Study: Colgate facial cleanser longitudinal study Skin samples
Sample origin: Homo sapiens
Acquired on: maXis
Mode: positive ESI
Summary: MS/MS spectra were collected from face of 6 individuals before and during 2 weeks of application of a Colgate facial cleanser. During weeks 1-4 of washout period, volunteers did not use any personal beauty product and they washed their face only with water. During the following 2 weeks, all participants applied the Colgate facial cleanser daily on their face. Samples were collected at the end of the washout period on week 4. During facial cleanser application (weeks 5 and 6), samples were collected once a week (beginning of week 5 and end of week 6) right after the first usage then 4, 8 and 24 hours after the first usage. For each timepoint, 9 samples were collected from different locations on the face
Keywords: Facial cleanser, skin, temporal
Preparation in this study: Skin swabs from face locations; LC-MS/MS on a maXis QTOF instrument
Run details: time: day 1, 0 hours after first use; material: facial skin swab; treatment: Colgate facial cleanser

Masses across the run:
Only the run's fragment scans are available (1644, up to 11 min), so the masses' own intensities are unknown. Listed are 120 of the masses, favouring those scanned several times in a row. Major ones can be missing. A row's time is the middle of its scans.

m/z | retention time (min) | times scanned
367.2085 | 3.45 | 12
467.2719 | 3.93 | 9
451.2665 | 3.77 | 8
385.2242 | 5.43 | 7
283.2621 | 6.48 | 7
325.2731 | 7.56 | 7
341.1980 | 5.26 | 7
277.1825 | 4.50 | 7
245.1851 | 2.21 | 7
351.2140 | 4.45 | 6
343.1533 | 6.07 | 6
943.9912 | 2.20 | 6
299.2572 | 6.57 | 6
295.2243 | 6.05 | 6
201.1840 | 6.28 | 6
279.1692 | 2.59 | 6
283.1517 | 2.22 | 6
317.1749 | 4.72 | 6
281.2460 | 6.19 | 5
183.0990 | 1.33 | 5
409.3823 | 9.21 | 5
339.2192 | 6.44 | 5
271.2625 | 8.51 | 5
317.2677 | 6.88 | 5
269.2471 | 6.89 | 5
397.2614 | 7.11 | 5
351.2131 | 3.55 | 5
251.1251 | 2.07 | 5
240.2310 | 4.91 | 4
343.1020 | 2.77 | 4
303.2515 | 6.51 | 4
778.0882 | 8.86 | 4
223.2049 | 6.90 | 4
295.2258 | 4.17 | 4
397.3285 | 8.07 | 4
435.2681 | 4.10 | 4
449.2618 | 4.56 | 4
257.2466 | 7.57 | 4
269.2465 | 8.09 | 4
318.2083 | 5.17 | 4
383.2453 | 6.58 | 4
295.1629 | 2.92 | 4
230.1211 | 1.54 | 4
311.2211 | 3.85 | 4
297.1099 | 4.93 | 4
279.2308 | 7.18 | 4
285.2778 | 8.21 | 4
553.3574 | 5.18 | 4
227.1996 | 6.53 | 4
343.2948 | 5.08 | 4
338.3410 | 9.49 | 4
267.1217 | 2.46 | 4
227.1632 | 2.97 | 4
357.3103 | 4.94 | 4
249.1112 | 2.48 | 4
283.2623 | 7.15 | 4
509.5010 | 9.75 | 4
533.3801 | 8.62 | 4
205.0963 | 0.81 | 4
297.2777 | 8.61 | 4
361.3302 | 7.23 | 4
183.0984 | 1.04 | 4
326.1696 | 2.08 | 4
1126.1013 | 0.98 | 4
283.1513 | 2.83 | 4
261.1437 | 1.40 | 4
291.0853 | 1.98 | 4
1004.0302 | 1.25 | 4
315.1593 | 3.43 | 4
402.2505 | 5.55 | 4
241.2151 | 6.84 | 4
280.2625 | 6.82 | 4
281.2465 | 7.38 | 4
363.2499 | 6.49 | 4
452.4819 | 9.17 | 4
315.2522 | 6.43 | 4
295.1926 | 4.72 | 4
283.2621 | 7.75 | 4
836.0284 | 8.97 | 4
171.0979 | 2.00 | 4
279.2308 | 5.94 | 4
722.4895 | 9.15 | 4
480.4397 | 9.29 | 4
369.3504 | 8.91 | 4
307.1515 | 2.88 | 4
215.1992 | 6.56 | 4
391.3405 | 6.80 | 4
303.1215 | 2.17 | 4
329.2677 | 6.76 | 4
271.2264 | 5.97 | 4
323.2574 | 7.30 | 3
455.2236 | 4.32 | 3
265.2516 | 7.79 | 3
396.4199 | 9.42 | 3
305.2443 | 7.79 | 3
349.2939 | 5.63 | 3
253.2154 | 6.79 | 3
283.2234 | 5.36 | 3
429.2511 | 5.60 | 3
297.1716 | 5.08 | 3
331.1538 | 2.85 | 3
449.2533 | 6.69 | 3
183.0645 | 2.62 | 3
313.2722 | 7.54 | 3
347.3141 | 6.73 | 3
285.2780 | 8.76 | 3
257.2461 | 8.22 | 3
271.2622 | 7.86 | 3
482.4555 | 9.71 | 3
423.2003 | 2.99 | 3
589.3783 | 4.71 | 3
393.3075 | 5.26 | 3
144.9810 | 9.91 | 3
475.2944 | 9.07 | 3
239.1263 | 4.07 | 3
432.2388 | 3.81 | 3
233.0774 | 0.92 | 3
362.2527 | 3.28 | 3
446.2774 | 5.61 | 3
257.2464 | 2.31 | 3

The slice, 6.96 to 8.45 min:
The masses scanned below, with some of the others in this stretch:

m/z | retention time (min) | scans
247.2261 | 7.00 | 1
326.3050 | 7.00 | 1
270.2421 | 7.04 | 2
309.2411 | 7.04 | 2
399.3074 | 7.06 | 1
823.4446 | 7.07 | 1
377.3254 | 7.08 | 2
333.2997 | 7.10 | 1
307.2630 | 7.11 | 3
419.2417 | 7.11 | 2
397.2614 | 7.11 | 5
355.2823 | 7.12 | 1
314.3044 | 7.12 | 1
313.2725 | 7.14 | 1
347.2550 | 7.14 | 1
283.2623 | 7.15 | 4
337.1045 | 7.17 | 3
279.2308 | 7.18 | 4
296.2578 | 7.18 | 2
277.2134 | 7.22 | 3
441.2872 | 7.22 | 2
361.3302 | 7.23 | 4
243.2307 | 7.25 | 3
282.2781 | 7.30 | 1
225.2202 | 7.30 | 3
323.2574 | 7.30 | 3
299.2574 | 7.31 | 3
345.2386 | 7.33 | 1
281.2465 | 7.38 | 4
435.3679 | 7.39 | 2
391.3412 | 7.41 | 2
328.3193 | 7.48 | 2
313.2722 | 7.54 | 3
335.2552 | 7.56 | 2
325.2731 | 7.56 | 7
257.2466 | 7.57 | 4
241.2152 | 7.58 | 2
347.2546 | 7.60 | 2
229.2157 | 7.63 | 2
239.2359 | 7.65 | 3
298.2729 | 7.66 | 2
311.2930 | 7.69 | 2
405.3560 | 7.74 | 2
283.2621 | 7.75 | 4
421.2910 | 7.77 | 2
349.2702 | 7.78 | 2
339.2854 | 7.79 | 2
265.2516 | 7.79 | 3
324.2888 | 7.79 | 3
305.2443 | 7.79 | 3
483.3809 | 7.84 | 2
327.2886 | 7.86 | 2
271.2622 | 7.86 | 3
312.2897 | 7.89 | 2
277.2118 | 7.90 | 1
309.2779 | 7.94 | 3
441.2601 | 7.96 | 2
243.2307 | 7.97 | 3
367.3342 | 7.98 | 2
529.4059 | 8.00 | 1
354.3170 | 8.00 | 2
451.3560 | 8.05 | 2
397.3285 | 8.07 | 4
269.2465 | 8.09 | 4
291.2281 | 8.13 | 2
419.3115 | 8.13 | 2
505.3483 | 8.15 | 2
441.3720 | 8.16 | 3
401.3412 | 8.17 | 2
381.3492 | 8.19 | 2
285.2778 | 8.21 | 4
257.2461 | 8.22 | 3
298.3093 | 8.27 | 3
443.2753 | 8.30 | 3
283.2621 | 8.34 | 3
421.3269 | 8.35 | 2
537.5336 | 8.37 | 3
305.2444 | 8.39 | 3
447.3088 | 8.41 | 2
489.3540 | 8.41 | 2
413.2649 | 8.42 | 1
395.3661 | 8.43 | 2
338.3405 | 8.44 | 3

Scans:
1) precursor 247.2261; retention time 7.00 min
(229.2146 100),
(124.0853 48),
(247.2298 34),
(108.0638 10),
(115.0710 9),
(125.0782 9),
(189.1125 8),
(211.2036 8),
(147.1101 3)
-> Best ion formula, uncertain: C14H31O3+. A better scan would help confirm this. Estimated probability 0.87.
Annotated peaks:
  211.2036 = C14H27O+ (2 H2O lost)
  229.2146 = C14H29O2+ (H2O lost)

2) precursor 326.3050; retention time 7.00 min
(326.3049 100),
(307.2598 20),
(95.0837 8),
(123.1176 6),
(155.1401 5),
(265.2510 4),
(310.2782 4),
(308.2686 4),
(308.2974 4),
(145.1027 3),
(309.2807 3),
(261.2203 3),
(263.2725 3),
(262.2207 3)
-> C20H40NO2+; most likely C20H39NO2 as [M+H]+. No structure assigned.

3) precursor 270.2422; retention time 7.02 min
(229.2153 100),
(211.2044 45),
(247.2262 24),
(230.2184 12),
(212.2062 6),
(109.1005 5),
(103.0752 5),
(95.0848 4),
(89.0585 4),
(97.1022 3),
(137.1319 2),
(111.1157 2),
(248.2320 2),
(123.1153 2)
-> Best ion formula, uncertain: C16H32NO2+. Estimated probability 0.84.
Annotated peaks:
  103.0752 = C5H11O2+
  109.1005 = C8H13+
  211.2044 = C14H27O+ (C2H5NO lost)
  229.2153 = C14H29O2+ (C2H3N lost)

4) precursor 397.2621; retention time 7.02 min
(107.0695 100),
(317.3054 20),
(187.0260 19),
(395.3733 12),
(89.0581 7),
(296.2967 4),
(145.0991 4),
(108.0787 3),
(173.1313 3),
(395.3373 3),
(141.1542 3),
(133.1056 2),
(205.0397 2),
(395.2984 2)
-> Best ion formula, uncertain: C19H41O6S+. A better scan would help confirm this. Estimated probability 0.76.
Annotated peaks:
  107.0695 = C4H11O3+
  187.0260 = C4H11O6S+
  317.3054 = C19H41O3+ (SO3 lost)
Structure candidates for C19H40O6S [M+H]+, most likely first:
  CCCCCCCCCCCC(CCS(=O)(=O)O)COCCOCCO 0.11
  not listed 0.89

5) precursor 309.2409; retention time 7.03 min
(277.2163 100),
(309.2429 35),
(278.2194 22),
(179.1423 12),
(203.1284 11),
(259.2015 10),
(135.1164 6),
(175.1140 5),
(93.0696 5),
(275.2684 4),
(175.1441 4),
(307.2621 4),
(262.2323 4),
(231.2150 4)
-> C19H33O3+; most likely C19H32O3 as [M+H]+. No structure assigned. A better scan would help confirm this. Estimated probability 0.74.
Annotated peaks:
  93.0696 = C7H9+
  135.1164 = C10H15+
  179.1423 = C12H19O+
  277.2163 = C18H29O2+ (CH4O lost)
  309.2429 = C19H33O3+ (precursor)

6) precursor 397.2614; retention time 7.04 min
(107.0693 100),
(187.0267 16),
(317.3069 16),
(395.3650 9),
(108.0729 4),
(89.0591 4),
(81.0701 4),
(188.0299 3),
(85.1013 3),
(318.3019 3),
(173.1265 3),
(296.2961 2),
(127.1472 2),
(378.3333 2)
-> [M+H]+ of C19H40O6S; a weak lead is 2-(2-pentadecoxyethoxy)ethyl hydrogen sulfate, CCCCCCCCCCCCCCCOCCOCCOS(=O)(=O)O or something close to it. Estimated probability 0.60.
Annotated peaks:
  89.0591 = C4H9O2+
  107.0693 = C4H11O3+
  187.0267 = C4H11O6S+
  317.3069 = C19H41O3+ (SO3 lost)

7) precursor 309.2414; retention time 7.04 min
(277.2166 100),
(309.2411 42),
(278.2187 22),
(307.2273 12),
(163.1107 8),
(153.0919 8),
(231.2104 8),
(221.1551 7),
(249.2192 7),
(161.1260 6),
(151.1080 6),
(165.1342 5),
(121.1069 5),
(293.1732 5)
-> C19H33O3+; most likely C19H32O3 as [M+H]+. No structure assigned. Estimated probability 0.74.
Annotated peaks:
  153.0919 = C9H13O2+
  163.1107 = C11H15O+
  221.1551 = C14H21O2+ (C5H12O lost)
  231.2104 = C17H27+ (C2H6O3 lost)
  249.2192 = C17H29O+ (C2H4O2 lost)
  277.2166 = C18H29O2+ (CH4O lost)
  309.2411 = C19H33O3+ (precursor)

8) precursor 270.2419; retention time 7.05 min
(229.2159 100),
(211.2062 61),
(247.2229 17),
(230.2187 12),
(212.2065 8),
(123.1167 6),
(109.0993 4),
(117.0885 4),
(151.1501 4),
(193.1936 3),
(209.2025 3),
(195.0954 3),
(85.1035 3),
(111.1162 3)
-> Best ion formula, uncertain: C16H32NO2+. Estimated probability 0.84.
Annotated peaks:
  123.1167 = C9H15+
  211.2062 = C14H27O+ (C2H5NO lost)
  229.2159 = C14H29O2+ (C2H3N lost)

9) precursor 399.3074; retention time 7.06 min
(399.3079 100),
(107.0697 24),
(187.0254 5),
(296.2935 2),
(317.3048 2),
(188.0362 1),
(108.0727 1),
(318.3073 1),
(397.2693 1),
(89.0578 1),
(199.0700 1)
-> C21H44NaO5+; most likely C21H44O5 as [M+Na]+. No structure assigned. Another ion of the same compound would help confirm this. Estimated probability 0.90.
Annotated peaks:
  107.0697 = C4H11O3+
  317.3048 = C19H41O3+ (C2H3NaO2 lost)
  399.3079 = C21H44NaO5+ (precursor)

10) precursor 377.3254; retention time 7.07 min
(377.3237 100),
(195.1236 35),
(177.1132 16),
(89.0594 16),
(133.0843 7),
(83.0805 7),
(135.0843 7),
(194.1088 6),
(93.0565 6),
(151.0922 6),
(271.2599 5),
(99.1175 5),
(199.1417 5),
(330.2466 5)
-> Comes out with scan 9, and together they fit one molecule, C21H44O5, as [M+Na]+ there and [M+H]+ here. The ion is then C21H45O5+.
Annotated peaks:
  99.1175 = C7H15+
  195.1236 = C8H19O5+
  377.3237 = C21H45O5+ (precursor)
Structure candidates for C21H44O5 [M+H]+, most likely first:
  2-[2-[2-(2-tridecoxyethoxy)ethoxy]ethoxy]ethanol, CCCCCCCCCCCCCOCCOCCOCCOCCO 0.30
  1-[2-[2-[2-(2-pentoxyethoxy)ethoxy]ethoxy]ethoxy]octane, CCCCCCCCOCCOCCOCCOCCOCCCCC 0.04
  1-[2-[2-[2-(2-hexoxyethoxy)ethoxy]ethoxy]ethoxy]heptane, CCCCCCCOCCOCCOCCOCCOCCCCCC 0.04
  2-[2-[2-(2-tridecan-6-yloxyethoxy)ethoxy]ethoxy]ethanol, CCCCCCCC(CCCCC)OCCOCCOCCOCCO 0.03
  not listed 0.59

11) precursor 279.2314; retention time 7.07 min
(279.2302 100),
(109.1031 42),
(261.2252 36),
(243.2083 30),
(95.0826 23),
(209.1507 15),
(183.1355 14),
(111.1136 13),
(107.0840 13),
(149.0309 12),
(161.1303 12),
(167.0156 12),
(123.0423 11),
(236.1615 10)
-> The ion is C18H31O2+. Much of the strong signal is not assigned to this ion.

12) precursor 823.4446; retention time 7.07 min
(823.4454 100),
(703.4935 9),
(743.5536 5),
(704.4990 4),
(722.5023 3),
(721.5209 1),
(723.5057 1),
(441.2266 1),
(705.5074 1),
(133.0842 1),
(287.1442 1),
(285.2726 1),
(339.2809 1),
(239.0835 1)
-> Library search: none. No confident formula.

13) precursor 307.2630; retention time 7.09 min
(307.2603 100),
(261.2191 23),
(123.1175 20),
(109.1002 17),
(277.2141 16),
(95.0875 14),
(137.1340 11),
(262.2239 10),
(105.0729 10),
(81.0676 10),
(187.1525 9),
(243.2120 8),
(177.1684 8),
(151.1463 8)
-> Tentatively the lipid FA 18:3 ethyl ester (C20H34O2, [M+H]+).

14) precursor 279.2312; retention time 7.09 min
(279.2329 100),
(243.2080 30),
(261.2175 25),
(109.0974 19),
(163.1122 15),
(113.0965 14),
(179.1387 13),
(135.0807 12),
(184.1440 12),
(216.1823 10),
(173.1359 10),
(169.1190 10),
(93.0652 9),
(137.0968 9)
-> The ion is C18H31O2+.

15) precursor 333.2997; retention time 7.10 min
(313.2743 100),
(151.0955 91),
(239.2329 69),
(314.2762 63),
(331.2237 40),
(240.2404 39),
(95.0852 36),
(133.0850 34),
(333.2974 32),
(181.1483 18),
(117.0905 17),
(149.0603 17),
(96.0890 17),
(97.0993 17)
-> Best ion formula, uncertain: C19H41O4+. A better scan would help confirm this.

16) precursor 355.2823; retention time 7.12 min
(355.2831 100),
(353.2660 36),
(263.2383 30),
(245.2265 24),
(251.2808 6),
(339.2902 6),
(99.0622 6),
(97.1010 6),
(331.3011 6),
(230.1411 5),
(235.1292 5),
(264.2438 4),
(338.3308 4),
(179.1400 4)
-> Best ion formula, uncertain: C21H39O4+.

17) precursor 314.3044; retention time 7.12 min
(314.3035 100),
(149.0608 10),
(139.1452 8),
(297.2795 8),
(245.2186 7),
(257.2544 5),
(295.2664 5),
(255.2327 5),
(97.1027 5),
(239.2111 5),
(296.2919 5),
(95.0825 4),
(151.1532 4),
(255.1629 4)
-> The ion is C19H40NO2+.

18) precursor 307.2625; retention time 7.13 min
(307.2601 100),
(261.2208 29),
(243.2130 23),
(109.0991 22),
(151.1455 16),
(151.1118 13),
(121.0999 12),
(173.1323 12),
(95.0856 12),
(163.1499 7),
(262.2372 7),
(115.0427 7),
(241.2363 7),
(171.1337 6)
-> Likely the lipid FA 18:3 ethyl ester (C20H34O2, [M+H]+).

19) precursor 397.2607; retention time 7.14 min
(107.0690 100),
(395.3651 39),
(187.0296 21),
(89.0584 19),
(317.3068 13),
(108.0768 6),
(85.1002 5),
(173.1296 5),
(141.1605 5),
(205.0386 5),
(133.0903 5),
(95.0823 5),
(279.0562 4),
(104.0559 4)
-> Best ion formula, uncertain: C19H41O6S+. Estimated probability 0.62.
Annotated peaks:
  85.1002 = C6H13+
  89.0584 = C4H9O2+
  107.0690 = C4H11O3+
  317.3068 = C19H41O3+ (SO3 lost)
Structure candidates for C19H40O6S [M+H]+, most likely first:
  CCCCCCCCCCCC(CCS(=O)(=O)O)COCCOCCO 0.32
  CCCCCCC(CCCC)COCCOCCOCCCS(=O)(=O)O 0.09
  2-(2-pentadecoxyethoxy)ethyl hydrogen sulfate, CCCCCCCCCCCCCCCOCCOCCOS(=O)(=O)O 0.03
  not listed 0.56

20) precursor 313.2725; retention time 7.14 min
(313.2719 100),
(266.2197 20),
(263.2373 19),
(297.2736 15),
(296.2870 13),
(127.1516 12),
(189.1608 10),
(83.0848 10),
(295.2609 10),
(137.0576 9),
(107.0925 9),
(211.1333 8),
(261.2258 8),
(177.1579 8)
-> Best ion formula, uncertain: C19H37O3+.

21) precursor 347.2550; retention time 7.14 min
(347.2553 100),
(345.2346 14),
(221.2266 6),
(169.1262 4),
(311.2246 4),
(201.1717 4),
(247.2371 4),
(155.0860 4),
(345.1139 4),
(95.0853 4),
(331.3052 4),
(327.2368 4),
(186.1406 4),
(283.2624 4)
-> The ion is C20H36NaO3+. Another ion of the same compound would help confirm this.

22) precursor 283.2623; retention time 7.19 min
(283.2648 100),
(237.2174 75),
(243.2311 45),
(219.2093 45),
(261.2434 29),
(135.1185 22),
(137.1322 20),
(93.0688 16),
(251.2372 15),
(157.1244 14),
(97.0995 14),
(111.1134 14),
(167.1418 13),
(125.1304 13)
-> The ion is C18H35O2+.

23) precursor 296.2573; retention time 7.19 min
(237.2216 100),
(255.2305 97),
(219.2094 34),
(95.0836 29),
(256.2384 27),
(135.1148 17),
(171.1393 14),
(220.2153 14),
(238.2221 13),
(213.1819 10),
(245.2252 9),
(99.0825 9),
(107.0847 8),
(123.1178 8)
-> Best ion formula, uncertain: C18H34NO2+. A better scan would help confirm this. Estimated probability 0.88.
Annotated peaks:
  107.0847 = C8H11+
  123.1178 = C9H15+
  219.2094 = C16H27+ (C2H7NO2 lost)
  237.2216 = C16H29O+ (C2H5NO lost)
  255.2305 = C16H31O2+ (C2H3N lost)

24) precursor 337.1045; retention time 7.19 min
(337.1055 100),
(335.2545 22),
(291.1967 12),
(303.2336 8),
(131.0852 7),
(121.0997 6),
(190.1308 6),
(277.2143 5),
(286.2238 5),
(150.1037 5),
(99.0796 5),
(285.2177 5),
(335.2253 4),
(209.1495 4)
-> The ion is C18H18NaO5+. Another ion of the same compound would help confirm this.

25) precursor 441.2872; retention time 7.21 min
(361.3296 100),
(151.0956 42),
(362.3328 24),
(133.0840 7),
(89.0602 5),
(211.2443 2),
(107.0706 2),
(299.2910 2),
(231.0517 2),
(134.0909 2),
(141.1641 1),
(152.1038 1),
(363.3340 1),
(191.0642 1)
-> [M+H]+ of C21H44O7S; a weak lead is 2-[2-(2-pentadecoxyethoxy)ethoxy]ethyl hydrogen sulfate, CCCCCCCCCCCCCCCOCCOCCOCCOS(=O)(=O)O or something close to it. Estimated probability 0.63. Class: Organic sulfuric acids and derivatives.
Annotated peaks:
  89.0602 = C4H9O2+
  151.0956 = C6H15O4+
  361.3296 = C21H45O4+ (SO3 lost)

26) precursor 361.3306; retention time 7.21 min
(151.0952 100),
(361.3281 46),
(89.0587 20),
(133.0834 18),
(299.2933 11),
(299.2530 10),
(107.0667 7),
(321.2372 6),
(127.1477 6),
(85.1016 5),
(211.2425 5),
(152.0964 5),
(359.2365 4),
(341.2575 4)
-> C21H45O4+; most likely C21H44O4 as [M+H]+. No structure assigned. A better scan would help confirm this. Estimated probability 0.87.
Annotated peaks:
  85.1016 = C6H13+
  127.1477 = C9H19+
  151.0952 = C6H15O4+
  211.2425 = C15H31+
  299.2933 = C19H39O2+ (C2H6O2 lost)
  361.3281 = C21H45O4+ (precursor)
Structure candidates for C21H44O4 [M+H]+, most likely first:
  2-[2-(2-pentadecoxyethoxy)ethoxy]ethanol, CCCCCCCCCCCCCCCOCCOCCOCCO 0.39
  1-[2-[2-(2-heptoxyethoxy)ethoxy]ethoxy]octane, CCCCCCCCOCCOCCOCCOCCCCCCC 0.03
  not listed 0.58

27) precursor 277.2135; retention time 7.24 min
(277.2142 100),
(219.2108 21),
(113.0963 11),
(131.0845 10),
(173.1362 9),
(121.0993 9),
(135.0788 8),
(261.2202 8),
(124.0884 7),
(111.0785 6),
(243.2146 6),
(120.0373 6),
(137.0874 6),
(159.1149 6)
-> Likely the lipid FA 16:1 (C16H30O2, [M+Na]+). Another ion of the same compound would help confirm this. Estimated probability 0.74.
Annotated peaks:
  111.0785 = C5H12NaO+
  113.0963 = C7H13O+
  135.0788 = C7H12NaO+
  219.2108 = C16H27+
  277.2142 = C16H30NaO2+ (precursor)

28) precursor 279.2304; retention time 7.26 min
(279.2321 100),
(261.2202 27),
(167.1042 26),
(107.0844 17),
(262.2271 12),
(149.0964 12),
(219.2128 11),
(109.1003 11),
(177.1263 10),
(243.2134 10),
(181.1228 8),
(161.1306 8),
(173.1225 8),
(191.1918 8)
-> The ion is C18H31O2+.

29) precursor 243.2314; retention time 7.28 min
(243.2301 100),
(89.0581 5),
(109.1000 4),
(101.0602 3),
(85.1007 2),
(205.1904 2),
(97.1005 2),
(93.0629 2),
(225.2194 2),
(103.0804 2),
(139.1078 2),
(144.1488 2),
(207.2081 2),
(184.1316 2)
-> The ion is C15H31O2+.

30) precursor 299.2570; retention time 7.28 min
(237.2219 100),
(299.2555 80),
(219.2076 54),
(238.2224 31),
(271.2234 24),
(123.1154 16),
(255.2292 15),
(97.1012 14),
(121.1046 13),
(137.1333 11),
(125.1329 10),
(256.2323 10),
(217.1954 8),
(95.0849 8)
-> The ion is C18H35O3+. A better scan would help confirm this. Estimated probability 0.95.
Annotated peaks:
  95.0849 = C7H11+
  97.1012 = C7H13+
  123.1154 = C9H15+
  125.1329 = C9H17+
  137.1333 = C10H17+
  217.1954 = C16H25+
  237.2219 = C16H29O+ (C2H6O2 lost)
  299.2555 = C18H35O3+ (precursor)

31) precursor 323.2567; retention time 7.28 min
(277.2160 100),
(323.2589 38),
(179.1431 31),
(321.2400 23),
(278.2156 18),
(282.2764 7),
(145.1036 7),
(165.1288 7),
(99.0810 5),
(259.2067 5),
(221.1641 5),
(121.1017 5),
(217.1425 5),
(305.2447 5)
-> C20H35O3+; most likely C20H34O3 as [M+H]+. No structure assigned. Estimated probability 0.86. Class: Fatty Acyls.
Annotated peaks:
  99.0810 = C6H11O+
  121.1017 = C9H13+
  179.1431 = C12H19O+
  259.2067 = C18H27O+
  277.2160 = C18H29O2+ (C2H6O lost)
  305.2447 = C20H33O2+ (H2O lost)
  323.2589 = C20H35O3+ (precursor)

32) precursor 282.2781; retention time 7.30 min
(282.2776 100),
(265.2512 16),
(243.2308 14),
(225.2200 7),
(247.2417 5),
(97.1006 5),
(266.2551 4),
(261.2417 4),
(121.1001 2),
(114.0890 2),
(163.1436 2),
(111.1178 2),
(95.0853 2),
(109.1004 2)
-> The ion is C18H36NO+. Estimated probability 0.99.
Annotated peaks:
  95.0853 = C7H11+
  97.1006 = C7H13+
  109.1004 = C8H13+
  111.1178 = C8H15+
  121.1001 = C9H13+
  225.2200 = C15H29O+ (C3H7N lost)
  247.2417 = C18H31+ (H2O + NH3 lost)
  265.2512 = C18H33O+ (NH3 lost)
  282.2776 = C18H36NO+ (precursor)

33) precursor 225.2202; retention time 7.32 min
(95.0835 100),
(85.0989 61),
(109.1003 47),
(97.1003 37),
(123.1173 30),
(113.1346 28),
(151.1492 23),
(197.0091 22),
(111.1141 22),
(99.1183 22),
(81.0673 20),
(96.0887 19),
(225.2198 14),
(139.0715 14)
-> The ion is C15H29O+. A better scan would help confirm this. Much of the strong signal is not assigned to this ion.

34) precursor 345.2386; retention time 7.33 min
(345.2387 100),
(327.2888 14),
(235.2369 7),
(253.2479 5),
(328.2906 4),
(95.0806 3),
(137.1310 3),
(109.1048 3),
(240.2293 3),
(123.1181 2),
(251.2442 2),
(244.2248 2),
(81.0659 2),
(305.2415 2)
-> Appears at about the same time as scan 31, and together they fit one molecule, C20H34O3, as [M+H]+ there and [M+Na]+ here. So this ion is probably C20H34NaO3+.

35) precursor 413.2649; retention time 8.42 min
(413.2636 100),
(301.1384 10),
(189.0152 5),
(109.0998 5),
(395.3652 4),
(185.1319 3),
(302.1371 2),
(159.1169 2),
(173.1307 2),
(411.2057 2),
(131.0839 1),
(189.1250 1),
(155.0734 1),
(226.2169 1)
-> The ion is C24H38NaO4+. Estimated probability 0.98. Class: Benzene and substituted derivatives.
Annotated peaks:
  159.1169 = C12H15+
  185.1319 = C14H17+
  189.0152 = C8H6NaO4+
  189.1250 = C11H18NaO+
  301.1384 = C16H22NaO4+
  413.2636 = C24H38NaO4+ (precursor)
Structure candidates for C24H38O4 [M+Na]+, most likely first:
  Diisooctyl phthalate, CC(C)CCCCCOC(=O)c1ccccc1C(=O)OCCCCCC(C)C 0.18
  Dioctyl Phthalate, CCCCCCCCOC(=O)c1ccccc1C(=O)OCCCCCCCC 0.12
  not listed 0.70

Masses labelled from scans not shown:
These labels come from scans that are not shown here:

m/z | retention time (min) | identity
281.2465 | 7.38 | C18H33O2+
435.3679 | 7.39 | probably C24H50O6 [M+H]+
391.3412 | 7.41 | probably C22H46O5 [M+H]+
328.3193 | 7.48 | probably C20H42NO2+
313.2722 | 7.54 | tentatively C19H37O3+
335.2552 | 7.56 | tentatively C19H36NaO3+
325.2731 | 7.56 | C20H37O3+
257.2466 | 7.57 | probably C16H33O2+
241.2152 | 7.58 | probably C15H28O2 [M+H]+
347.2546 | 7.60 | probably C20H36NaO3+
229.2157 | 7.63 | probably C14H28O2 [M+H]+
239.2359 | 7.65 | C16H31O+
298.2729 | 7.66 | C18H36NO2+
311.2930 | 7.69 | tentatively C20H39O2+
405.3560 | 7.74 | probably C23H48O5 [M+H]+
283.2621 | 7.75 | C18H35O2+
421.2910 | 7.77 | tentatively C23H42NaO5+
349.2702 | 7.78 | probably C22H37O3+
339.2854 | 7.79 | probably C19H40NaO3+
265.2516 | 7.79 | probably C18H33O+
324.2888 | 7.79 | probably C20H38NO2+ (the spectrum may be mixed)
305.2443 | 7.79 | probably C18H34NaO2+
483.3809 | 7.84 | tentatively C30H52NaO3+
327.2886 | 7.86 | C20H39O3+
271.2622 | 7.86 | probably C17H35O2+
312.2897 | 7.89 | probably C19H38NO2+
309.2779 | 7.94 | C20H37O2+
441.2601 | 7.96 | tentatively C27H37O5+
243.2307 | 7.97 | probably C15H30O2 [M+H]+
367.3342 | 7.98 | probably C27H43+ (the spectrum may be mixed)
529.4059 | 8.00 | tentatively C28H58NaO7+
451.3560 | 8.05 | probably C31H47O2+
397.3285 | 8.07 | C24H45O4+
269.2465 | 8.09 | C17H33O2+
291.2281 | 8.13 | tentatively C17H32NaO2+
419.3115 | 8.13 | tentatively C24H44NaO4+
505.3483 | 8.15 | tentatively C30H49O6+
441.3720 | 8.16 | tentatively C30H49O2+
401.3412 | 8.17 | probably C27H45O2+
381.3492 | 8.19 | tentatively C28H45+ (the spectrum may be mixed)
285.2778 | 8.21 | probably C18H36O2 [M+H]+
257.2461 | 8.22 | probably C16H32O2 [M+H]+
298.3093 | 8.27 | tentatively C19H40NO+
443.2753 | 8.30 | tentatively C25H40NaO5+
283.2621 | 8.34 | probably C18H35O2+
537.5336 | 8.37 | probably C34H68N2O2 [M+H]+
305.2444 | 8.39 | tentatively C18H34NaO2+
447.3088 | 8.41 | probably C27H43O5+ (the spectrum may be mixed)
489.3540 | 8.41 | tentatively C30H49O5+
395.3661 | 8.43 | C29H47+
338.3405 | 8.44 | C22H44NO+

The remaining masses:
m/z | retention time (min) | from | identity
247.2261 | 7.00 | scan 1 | tentatively C14H31O3+
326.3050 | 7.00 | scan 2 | probably C20H39NO2 [M+H]+
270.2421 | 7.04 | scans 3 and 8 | tentatively C16H32NO2+
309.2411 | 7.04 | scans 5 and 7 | probably C19H32O3 [M+H]+
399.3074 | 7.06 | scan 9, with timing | probably [M+Na]+ of the molecule that gives 377.3254 (C21H44O5)
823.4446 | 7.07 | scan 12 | unknown
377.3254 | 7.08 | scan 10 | probably C21H44O5 [M+H]+
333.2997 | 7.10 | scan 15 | tentatively C19H41O4+
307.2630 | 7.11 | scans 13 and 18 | likely FA 18:3 ethyl ester, C20H34O2 [M+H]+
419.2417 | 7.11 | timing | probably [M+Na]+ of the molecule that gives 397.2614 (C19H40O6S), usually a lab contaminant
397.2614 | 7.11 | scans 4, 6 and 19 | tentatively 2-(2-pentadecoxyethoxy)ethyl hydrogen sulfate or an isomer, C19H40O6S [M+H]+, usually a lab contaminant
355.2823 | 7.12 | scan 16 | tentatively C21H39O4+
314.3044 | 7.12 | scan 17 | probably C19H40NO2+
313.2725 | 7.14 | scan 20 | tentatively C19H37O3+
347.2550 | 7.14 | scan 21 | probably C20H36NaO3+
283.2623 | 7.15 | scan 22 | probably C18H35O2+
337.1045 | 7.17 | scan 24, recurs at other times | probably C18H18NaO5+ (perhaps background, or a peak's tail)
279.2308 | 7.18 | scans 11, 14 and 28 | probably C18H31O2+ (the spectrum may be mixed)
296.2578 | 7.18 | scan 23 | tentatively C18H34NO2+
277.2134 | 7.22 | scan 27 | likely FA 16:1, C16H30O2 [M+Na]+
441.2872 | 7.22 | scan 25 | tentatively 2-[2-(2-pentadecoxyethoxy)ethoxy]ethyl hydrogen sulfate or an isomer, C21H44O7S [M+H]+, usually a lab contaminant
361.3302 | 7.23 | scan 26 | probably C21H44O4 [M+H]+
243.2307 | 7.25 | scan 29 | probably C15H31O2+
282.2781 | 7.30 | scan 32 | C18H36NO+
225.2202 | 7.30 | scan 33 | probably C15H29O+ (the spectrum may be mixed)
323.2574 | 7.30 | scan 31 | probably C20H34O3 [M+H]+
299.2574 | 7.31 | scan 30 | probably C18H35O3+
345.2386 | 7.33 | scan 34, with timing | probably [M+Na]+ of the molecule that gives 323.2574 (C20H34O3)
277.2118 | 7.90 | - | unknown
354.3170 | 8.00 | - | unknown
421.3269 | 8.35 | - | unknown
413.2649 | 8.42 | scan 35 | C24H38NaO4+

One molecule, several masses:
- At 7.08 min, 2 masses probably come from one molecule, C21H44O5: 377.3254 [M+H]+ and 399.3074 [M+Na]+.
- At 7.11 min, 2 masses probably come from one molecule, tentatively 2-(2-pentadecoxyethoxy)ethyl hydrogen sulfate or an isomer (C19H40O6S), usually a lab contaminant: 397.2614 [M+H]+ and 419.2417 [M+Na]+.
- At 7.30 min, 2 masses probably come from one molecule, C20H34O3: 323.2574 [M+H]+ and 345.2386 [M+Na]+.